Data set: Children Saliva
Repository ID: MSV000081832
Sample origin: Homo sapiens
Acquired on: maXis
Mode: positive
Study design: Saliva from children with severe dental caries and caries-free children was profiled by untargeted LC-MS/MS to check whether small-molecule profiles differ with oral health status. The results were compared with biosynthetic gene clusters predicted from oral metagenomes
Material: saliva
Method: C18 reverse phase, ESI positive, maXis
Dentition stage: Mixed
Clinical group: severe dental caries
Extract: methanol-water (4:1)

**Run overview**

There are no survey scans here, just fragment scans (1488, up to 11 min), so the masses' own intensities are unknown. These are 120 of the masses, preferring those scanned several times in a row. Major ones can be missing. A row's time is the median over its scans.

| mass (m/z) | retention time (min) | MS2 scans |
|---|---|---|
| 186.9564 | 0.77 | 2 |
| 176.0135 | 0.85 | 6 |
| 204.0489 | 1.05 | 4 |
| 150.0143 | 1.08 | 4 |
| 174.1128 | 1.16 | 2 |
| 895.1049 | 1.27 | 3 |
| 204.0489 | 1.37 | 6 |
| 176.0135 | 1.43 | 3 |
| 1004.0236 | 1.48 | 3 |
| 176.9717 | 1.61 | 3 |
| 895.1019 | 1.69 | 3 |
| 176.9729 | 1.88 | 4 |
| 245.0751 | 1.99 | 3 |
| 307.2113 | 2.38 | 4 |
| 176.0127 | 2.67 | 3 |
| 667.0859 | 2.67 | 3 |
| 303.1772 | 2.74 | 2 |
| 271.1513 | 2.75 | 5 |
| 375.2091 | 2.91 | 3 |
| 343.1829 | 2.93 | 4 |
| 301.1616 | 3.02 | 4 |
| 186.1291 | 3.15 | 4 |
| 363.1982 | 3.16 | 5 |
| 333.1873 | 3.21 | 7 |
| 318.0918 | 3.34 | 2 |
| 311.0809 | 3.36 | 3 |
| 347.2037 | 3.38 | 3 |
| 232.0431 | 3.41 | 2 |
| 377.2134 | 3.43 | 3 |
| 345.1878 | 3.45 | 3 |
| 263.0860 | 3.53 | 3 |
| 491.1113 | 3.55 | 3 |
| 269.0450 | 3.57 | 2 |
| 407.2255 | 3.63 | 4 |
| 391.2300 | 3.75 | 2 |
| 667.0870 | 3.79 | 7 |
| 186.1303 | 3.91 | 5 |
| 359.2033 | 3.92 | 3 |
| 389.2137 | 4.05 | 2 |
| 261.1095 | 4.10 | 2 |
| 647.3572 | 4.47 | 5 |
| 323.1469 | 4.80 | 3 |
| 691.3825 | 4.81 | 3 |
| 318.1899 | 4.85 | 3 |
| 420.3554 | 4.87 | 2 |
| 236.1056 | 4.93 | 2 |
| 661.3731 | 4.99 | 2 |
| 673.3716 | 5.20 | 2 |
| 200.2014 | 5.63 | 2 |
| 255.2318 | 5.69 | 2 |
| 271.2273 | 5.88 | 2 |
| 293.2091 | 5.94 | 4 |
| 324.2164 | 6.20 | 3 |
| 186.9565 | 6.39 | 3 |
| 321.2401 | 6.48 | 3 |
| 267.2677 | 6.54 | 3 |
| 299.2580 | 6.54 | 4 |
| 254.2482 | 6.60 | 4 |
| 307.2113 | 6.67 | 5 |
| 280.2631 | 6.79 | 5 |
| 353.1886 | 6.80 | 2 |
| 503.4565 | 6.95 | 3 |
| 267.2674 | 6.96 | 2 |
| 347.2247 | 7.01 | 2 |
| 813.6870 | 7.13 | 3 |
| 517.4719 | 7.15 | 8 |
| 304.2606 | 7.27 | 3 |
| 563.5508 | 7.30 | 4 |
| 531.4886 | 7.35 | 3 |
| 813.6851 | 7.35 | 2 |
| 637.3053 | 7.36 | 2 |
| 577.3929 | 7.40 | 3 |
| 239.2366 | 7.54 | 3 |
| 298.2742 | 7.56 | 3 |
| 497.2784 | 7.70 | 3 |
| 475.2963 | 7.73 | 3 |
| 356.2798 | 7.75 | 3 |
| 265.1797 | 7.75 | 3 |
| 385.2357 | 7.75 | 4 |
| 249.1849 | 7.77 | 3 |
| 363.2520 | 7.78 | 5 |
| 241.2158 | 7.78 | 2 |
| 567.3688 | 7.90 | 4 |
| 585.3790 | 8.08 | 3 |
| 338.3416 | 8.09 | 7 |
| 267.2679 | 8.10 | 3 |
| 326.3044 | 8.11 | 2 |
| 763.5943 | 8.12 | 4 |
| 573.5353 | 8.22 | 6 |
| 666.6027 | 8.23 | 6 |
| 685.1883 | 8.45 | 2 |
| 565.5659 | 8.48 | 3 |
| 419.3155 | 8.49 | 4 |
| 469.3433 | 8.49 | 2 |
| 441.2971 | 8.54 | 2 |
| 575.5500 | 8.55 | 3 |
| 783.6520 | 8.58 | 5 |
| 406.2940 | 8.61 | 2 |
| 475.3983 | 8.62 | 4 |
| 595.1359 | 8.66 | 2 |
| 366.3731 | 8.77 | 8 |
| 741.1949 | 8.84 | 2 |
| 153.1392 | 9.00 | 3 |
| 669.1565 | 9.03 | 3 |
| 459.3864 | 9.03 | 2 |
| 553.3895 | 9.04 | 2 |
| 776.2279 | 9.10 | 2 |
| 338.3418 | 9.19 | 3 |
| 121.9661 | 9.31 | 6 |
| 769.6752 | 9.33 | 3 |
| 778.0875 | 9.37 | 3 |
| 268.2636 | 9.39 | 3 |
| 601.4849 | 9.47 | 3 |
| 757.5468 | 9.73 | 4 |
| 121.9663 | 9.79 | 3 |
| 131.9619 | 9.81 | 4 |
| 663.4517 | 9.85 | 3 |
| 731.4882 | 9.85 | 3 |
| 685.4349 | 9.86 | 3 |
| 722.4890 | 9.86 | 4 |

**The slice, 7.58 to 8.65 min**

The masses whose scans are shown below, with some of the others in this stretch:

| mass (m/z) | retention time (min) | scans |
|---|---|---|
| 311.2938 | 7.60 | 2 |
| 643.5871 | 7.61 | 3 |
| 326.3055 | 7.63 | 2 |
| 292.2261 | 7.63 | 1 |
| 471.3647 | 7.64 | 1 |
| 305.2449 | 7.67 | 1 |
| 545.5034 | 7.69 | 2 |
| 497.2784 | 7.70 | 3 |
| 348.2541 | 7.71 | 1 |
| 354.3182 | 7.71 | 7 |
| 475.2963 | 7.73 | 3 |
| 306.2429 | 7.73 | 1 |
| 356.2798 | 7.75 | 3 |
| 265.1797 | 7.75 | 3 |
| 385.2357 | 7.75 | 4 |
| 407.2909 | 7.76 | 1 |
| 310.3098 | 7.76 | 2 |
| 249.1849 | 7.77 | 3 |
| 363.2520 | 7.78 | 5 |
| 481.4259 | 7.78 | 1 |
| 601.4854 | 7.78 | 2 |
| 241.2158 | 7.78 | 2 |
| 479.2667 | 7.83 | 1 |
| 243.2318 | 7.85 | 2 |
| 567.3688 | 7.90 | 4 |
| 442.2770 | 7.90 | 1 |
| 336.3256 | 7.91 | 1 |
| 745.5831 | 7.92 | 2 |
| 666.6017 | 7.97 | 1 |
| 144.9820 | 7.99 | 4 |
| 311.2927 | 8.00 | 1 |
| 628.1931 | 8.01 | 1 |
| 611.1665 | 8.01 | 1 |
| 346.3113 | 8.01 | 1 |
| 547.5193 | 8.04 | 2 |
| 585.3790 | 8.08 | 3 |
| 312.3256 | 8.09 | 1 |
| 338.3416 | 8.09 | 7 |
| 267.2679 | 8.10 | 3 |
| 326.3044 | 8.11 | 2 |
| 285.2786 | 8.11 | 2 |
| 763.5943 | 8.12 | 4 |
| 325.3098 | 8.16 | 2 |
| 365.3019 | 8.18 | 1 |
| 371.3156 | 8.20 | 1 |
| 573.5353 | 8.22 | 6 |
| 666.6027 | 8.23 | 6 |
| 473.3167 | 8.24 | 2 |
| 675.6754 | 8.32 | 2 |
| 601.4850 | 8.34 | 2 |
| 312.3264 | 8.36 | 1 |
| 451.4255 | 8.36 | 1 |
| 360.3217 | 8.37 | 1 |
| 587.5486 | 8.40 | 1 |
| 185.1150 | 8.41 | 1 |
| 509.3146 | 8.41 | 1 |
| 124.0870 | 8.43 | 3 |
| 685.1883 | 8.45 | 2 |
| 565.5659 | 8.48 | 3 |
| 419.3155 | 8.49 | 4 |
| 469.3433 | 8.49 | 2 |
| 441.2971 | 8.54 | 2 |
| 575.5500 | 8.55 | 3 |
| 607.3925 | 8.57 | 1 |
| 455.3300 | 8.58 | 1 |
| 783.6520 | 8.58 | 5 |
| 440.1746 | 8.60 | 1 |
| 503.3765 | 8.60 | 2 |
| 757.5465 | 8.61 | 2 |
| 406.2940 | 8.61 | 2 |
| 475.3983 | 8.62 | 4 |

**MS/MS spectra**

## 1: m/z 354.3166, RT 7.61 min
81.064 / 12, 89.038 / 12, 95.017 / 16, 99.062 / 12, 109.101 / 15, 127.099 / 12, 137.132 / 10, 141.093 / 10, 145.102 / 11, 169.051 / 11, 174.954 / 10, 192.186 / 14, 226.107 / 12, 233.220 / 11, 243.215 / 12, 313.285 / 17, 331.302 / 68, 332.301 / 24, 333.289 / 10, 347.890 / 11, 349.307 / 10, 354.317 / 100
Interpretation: Small ions: 145.102 C11H13+, 137.132 C10H17+, 109.101 C8H13+. No confident formula. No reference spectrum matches.

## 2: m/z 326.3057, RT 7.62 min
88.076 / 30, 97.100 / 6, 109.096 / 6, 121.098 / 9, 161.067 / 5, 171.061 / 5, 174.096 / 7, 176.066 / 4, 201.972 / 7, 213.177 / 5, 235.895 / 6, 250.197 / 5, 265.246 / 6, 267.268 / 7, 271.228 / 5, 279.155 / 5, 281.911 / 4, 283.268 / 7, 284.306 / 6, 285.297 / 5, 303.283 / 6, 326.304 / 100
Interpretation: A weak lead: NAE 18:1, C20H39NO2, [M+H]+.

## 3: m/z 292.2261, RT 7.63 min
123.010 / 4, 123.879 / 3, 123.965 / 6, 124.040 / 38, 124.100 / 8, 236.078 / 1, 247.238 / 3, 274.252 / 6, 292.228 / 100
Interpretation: Tentative composition C18H30NO2+. A better scan would help confirm this.
Peaks: 124.040 C6H6NO2+ (loss of C12H24); 292.228 C18H30NO2+ (precursor)

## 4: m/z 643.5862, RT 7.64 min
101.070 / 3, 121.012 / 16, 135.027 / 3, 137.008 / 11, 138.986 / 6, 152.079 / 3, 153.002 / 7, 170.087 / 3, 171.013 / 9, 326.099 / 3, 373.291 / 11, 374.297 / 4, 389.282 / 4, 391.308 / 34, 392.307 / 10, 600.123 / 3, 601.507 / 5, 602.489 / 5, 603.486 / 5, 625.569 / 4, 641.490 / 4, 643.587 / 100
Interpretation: Tentative composition C39H79O6+. A better scan would help confirm this.

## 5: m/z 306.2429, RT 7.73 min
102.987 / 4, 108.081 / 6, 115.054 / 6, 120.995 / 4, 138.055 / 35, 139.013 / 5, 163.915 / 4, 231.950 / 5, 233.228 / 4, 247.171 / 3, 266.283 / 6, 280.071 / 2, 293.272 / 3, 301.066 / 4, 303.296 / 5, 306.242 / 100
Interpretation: Tentative composition C19H32NO2+.
Peaks: 108.081 C7H10N+ (loss of C12H22O2); 115.054 C9H7+; 138.055 C7H8NO2+ (loss of C12H24); 233.228 C17H29+ (loss of C2H3NO2); 306.242 C19H32NO2+ (precursor)

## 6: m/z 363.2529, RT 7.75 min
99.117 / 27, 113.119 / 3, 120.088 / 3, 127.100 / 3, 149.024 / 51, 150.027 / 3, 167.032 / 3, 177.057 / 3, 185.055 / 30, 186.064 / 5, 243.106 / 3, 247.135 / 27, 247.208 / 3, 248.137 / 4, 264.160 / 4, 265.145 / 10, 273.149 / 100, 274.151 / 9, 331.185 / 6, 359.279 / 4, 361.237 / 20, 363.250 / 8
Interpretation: C22H35O4+; most likely C22H34O4 as [M+H]+. No structure assigned. Much of the strong signal is not assigned to this ion.

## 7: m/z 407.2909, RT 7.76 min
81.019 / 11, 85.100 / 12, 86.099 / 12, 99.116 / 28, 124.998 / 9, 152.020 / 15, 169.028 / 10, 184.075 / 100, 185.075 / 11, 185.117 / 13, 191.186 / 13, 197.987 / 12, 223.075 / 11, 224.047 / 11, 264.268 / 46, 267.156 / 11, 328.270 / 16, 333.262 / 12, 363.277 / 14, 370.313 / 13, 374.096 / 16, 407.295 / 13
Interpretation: Small ions: 99.116 C7H15+, 85.100 C6H13+. Tentative formulas, best first: C23H39N2O4+, score 0.40. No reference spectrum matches.

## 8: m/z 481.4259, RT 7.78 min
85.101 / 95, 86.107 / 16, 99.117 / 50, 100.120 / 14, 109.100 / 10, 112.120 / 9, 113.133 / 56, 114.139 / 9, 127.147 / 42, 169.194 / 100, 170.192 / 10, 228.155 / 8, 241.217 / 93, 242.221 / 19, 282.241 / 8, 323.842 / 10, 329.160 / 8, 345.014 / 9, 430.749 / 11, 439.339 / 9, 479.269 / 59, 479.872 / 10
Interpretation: Tentative composition C30H57O4+.
Peaks: 85.101 C6H13+; 99.117 C7H15+; 113.133 C8H17+; 127.147 C9H19+; 169.194 C12H25+; 241.217 C15H29O2+

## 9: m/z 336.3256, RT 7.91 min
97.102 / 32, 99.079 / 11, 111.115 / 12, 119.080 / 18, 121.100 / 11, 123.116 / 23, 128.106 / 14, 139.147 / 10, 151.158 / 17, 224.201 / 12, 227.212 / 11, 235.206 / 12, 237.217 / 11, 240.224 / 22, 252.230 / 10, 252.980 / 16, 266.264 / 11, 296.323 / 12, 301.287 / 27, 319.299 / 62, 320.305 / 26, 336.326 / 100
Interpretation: Tentative composition C22H42NO+.

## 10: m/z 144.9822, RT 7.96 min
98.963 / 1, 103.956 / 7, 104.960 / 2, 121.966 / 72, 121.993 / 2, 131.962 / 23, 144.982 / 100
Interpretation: Likely inorganic or metal-containing ion.

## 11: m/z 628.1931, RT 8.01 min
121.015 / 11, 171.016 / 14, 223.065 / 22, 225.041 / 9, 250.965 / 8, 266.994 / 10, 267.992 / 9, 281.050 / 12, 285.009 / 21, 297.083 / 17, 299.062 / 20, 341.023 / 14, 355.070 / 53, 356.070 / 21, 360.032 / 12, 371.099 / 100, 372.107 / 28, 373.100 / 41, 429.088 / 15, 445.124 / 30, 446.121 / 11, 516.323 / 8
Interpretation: No confident formula. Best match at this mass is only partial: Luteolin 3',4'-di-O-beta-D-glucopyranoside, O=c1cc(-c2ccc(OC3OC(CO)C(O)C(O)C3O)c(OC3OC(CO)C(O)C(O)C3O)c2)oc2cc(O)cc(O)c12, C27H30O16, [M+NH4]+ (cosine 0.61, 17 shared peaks).

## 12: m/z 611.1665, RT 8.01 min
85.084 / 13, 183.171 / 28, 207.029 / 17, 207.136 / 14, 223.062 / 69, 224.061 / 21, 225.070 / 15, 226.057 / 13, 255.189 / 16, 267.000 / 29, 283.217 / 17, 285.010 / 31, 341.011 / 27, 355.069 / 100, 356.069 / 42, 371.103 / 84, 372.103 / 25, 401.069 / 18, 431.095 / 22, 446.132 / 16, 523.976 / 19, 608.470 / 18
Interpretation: Likely siloxane background ion. A better scan would help confirm this.

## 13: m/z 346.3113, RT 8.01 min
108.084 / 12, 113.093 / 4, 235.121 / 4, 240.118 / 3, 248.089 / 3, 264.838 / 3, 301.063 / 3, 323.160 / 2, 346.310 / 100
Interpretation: Tentative composition C23H40NO+.

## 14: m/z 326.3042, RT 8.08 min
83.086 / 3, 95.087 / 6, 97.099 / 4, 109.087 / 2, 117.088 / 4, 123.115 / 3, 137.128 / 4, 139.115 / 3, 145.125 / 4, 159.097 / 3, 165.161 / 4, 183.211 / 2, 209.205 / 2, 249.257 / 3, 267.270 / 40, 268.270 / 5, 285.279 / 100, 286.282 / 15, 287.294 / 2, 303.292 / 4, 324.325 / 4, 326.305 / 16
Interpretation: The ion is C20H40NO2+. A better scan would help confirm this.
Peaks: 285.279 C18H37O2+ (loss of C2H3N); 326.305 C20H40NO2+ (precursor)

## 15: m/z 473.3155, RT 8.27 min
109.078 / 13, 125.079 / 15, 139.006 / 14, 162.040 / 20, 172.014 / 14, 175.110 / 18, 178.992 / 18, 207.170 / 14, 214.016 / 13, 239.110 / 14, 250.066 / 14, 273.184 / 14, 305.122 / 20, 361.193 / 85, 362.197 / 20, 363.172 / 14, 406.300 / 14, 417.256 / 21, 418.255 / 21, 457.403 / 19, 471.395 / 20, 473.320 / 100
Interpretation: Tentative composition C29H46O3P+. A better scan would help confirm this.

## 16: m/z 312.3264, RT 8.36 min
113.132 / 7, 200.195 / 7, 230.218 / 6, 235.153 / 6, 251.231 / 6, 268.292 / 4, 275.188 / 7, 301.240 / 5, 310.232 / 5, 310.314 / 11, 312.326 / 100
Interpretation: Tentative composition C20H42NO+.

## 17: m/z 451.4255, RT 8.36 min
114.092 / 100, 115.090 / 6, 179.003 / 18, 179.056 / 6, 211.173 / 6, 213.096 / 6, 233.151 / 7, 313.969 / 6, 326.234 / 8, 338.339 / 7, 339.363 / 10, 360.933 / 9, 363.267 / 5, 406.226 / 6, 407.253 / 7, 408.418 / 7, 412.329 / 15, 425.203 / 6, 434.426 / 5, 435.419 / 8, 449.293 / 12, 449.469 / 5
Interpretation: Tentative composition C28H55N2O2+.
Peaks: 114.092 C6H12NO+; 338.339 C22H44NO+ (loss of C6H11NO); 339.363 C23H47O+ (loss of C5H8N2O); 408.418 C27H54NO+ (loss of HNCO)

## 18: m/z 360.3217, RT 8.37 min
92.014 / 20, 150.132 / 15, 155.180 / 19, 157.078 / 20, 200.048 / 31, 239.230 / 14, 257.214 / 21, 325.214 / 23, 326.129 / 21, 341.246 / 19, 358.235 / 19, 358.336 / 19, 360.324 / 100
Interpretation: Tentative composition C22H43NNaO+. This ion alone may not settle the call.

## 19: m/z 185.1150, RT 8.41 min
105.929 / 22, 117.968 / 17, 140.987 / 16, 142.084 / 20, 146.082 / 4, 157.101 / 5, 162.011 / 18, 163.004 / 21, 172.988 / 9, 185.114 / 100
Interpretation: No confident formula. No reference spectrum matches.

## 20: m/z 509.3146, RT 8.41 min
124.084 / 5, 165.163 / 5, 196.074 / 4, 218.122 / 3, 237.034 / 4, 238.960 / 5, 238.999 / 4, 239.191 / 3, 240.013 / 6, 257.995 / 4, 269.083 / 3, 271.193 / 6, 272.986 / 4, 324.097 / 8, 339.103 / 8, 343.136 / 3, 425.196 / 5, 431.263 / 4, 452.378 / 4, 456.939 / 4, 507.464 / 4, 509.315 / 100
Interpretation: The ion is C30H47NaO3P+. This ion alone may not settle the call.

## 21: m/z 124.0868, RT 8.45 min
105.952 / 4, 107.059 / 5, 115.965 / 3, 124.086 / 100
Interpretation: Tentative composition C6H10N3+. A better scan would help confirm this.

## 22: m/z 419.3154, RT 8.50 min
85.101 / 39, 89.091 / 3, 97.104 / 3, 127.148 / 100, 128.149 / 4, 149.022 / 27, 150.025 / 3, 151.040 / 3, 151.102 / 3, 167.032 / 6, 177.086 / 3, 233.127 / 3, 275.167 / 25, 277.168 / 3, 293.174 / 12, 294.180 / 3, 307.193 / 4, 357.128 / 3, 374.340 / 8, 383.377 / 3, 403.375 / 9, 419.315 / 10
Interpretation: The ion is C26H43O4+. Class: Benzene and substituted derivatives. A better scan would help confirm this.
Peaks: 85.101 C6H13+; 127.148 C9H19+; 293.174 C17H25O4+ (loss of C9H18); 419.315 C26H43O4+ (precursor)
Structure candidates for C26H42O4 [M+H]+, most likely first: 10% Diisononyl phthalate, CC(C)CCCCCCOC(=O)c1ccccc1C(=O)OCCCCCCC(C)C; 6% Bis(3,5,5-trimethylhexyl) phthalate, CC(CCOC(=O)c1ccccc1C(=O)OCCC(C)CC(C)(C)C)CC(C)(C)C; 4% Di(2,6-dimethyl-4-heptyl) phthalate, CC(C)CC(CC(C)C)OC(=O)c1ccccc1C(=O)OC(CC(C)C)CC(C)C; 3% bis(3,4,4-trimethylhexyl) benzene-1,2-dicarboxylate, CCC(C)(C)C(C)CCOC(=O)c1ccccc1C(=O)OCCC(C)C(C)(C)CC; 3% Octyl decyl phthalate, CCCCCCCCCCOC(=O)c1ccccc1C(=O)OCCCCCCCC; 74% not listed

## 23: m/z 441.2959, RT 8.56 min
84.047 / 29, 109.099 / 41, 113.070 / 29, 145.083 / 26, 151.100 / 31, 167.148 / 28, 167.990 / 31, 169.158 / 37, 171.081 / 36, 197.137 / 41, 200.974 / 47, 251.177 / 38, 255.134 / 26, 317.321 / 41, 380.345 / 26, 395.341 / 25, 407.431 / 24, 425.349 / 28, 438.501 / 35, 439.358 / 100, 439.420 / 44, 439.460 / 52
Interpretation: Small ions: 113.070 C5H9N2O+. No confident formula. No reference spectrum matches.

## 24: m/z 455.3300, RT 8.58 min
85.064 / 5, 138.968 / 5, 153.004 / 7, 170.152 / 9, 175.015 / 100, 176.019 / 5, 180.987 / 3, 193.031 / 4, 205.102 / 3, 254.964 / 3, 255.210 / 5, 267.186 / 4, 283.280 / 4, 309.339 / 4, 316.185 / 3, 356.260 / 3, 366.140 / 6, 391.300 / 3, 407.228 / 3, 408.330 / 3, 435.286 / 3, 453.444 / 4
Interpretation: Tentative composition C26H48O4P+.
Peaks: 85.064 C5H9O+; 175.015 C6H8O4P+
Structure candidates for C26H47O4P [M+H]+, most likely first: 37% bis(8-methylnonyl) phenyl phosphate, CC(C)CCCCCCCOP(=O)(OCCCCCCCC(C)C)Oc1ccccc1; 4% didecyl phenyl phosphate, CCCCCCCCCCOP(=O)(OCCCCCCCCCC)Oc1ccccc1; 3% dodecyl octyl phenyl phosphate, CCCCCCCCCCCCOP(=O)(OCCCCCCCC)Oc1ccccc1; 56% not listed

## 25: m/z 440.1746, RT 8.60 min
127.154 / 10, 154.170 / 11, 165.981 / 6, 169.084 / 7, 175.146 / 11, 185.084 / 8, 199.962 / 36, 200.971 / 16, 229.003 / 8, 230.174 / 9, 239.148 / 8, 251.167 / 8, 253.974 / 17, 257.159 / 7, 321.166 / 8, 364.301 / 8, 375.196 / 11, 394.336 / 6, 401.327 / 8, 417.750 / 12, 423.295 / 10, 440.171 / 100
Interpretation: The ion is C22H34NO2S3+. A better scan would help confirm this.

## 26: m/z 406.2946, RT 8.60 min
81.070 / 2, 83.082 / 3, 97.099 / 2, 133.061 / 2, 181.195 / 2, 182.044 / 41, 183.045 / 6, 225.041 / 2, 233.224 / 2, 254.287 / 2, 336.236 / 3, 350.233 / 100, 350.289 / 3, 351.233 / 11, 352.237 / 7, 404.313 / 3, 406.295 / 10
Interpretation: Tentative formulas, best first: C24H40NO4+, score 0.59. Assuming C24H40NO4+: assigned product ions: 350.233 C20H32NO4+, 182.044 C8H8NO4+. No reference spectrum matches.

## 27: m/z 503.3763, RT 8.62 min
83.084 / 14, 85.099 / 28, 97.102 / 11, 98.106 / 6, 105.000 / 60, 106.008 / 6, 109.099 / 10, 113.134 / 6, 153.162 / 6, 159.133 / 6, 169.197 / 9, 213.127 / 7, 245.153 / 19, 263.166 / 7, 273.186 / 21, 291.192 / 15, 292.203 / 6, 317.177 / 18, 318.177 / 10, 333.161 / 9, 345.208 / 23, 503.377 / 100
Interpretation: Tentative composition C28H55O5S+.
Peaks: 83.084 C6H11+; 97.102 C7H13+; 105.000 C3H5O2S+; 213.127 C15H17O+; 245.153 C16H21O2+; 273.186 C18H25O2+; 317.177 C16H29O4S+ (loss of C12H26O); 345.208 C18H33O4S+ (loss of C10H22O); 503.377 C28H55O5S+ (precursor)

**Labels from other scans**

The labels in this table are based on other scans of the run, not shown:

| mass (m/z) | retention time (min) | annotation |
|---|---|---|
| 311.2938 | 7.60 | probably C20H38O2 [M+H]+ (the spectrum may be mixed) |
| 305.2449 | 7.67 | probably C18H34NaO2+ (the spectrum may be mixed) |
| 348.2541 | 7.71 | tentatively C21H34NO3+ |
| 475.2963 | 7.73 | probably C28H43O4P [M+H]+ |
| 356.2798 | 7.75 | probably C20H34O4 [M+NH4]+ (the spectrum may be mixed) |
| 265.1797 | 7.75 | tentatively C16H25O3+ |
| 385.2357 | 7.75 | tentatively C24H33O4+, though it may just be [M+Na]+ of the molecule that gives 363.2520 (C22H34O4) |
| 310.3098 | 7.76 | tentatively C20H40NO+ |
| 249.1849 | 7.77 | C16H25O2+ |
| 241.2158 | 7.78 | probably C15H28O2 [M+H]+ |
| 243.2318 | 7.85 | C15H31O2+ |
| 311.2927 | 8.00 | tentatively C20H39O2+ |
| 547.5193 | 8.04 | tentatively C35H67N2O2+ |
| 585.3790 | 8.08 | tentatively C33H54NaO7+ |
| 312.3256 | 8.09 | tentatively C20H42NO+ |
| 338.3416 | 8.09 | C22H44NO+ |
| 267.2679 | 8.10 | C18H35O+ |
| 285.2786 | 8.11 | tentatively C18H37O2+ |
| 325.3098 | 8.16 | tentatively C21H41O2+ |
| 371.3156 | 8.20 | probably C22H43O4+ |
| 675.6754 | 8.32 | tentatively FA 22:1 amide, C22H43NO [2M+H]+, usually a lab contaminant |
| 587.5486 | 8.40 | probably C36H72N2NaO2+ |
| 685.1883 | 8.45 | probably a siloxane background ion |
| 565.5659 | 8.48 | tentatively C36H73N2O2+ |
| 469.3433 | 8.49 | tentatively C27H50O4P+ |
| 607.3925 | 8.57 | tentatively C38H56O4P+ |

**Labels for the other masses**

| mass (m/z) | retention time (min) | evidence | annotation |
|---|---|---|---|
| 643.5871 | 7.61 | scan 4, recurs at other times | tentatively C39H79O6+ (perhaps background, or a peak's tail) |
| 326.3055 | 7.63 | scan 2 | tentatively NAE 18:1, C20H39NO2 [M+H]+ |
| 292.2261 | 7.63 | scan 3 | tentatively C18H30NO2+ |
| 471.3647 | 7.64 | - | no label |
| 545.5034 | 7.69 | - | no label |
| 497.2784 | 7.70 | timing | probably [M+Na]+ of the molecule that gives 475.2963 (C28H43O4P) |
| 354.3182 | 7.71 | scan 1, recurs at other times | no label (perhaps background, or a peak's tail) |
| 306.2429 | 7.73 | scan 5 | tentatively C19H32NO2+ |
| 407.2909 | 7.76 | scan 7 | no label |
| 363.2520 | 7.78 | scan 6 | probably C22H34O4 [M+H]+ (the spectrum may be mixed) |
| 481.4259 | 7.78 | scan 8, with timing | probably [2M+H]+ of the molecule that gives 241.2158 (C15H28O2) |
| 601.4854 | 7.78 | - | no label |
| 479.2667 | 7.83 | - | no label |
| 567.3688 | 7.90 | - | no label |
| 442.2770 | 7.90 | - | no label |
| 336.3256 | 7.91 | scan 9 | tentatively C22H42NO+ |
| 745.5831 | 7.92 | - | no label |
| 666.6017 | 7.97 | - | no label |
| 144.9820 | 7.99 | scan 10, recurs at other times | probably an inorganic or metal-containing ion (perhaps background, or a peak's tail) |
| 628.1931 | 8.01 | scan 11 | no label |
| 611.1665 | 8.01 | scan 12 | probably a siloxane background ion |
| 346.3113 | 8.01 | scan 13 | tentatively C23H40NO+ |
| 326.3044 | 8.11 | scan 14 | probably C20H40NO2+ |
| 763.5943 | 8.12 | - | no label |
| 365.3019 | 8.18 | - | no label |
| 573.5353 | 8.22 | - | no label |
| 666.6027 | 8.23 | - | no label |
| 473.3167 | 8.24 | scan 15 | tentatively C29H46O3P+ |
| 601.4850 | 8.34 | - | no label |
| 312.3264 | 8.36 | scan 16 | tentatively C20H42NO+ |
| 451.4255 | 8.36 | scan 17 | tentatively C28H55N2O2+ |
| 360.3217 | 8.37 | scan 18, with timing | probably [M+Na]+ of the molecule that gives 675.6754 (tentatively FA 22:1 amide), usually a lab contaminant |
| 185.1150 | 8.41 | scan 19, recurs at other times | no label (perhaps background, or a peak's tail) |
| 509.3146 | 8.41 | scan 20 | probably C30H47NaO3P+ |
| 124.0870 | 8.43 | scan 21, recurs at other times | tentatively C6H10N3+ (perhaps background, or a peak's tail) |
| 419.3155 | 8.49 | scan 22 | probably C26H43O4+ |
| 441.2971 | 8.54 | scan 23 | no label |
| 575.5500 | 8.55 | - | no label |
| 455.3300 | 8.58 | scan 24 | tentatively C26H48O4P+ |
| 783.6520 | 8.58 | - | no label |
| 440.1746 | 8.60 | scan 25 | probably C22H34NO2S3+ |
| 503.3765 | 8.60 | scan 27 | tentatively C28H55O5S+ |
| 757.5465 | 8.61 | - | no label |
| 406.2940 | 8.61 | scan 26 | no label |
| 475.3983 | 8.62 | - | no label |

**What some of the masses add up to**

- At 7.73 min, 2 masses probably come from one molecule, C28H43O4P: 475.2963 [M+H]+ and 497.2784 [M+Na]+.
- At 7.78 min, 2 masses probably come from one molecule, C15H28O2: 241.2158 [M+H]+ and 481.4259 [2M+H]+.
- At 8.32 min, 2 masses probably come from one molecule, tentatively FA 22:1 amide (C22H43NO), usually a lab contaminant: 675.6754 [2M+H]+ and 360.3217 [M+Na]+.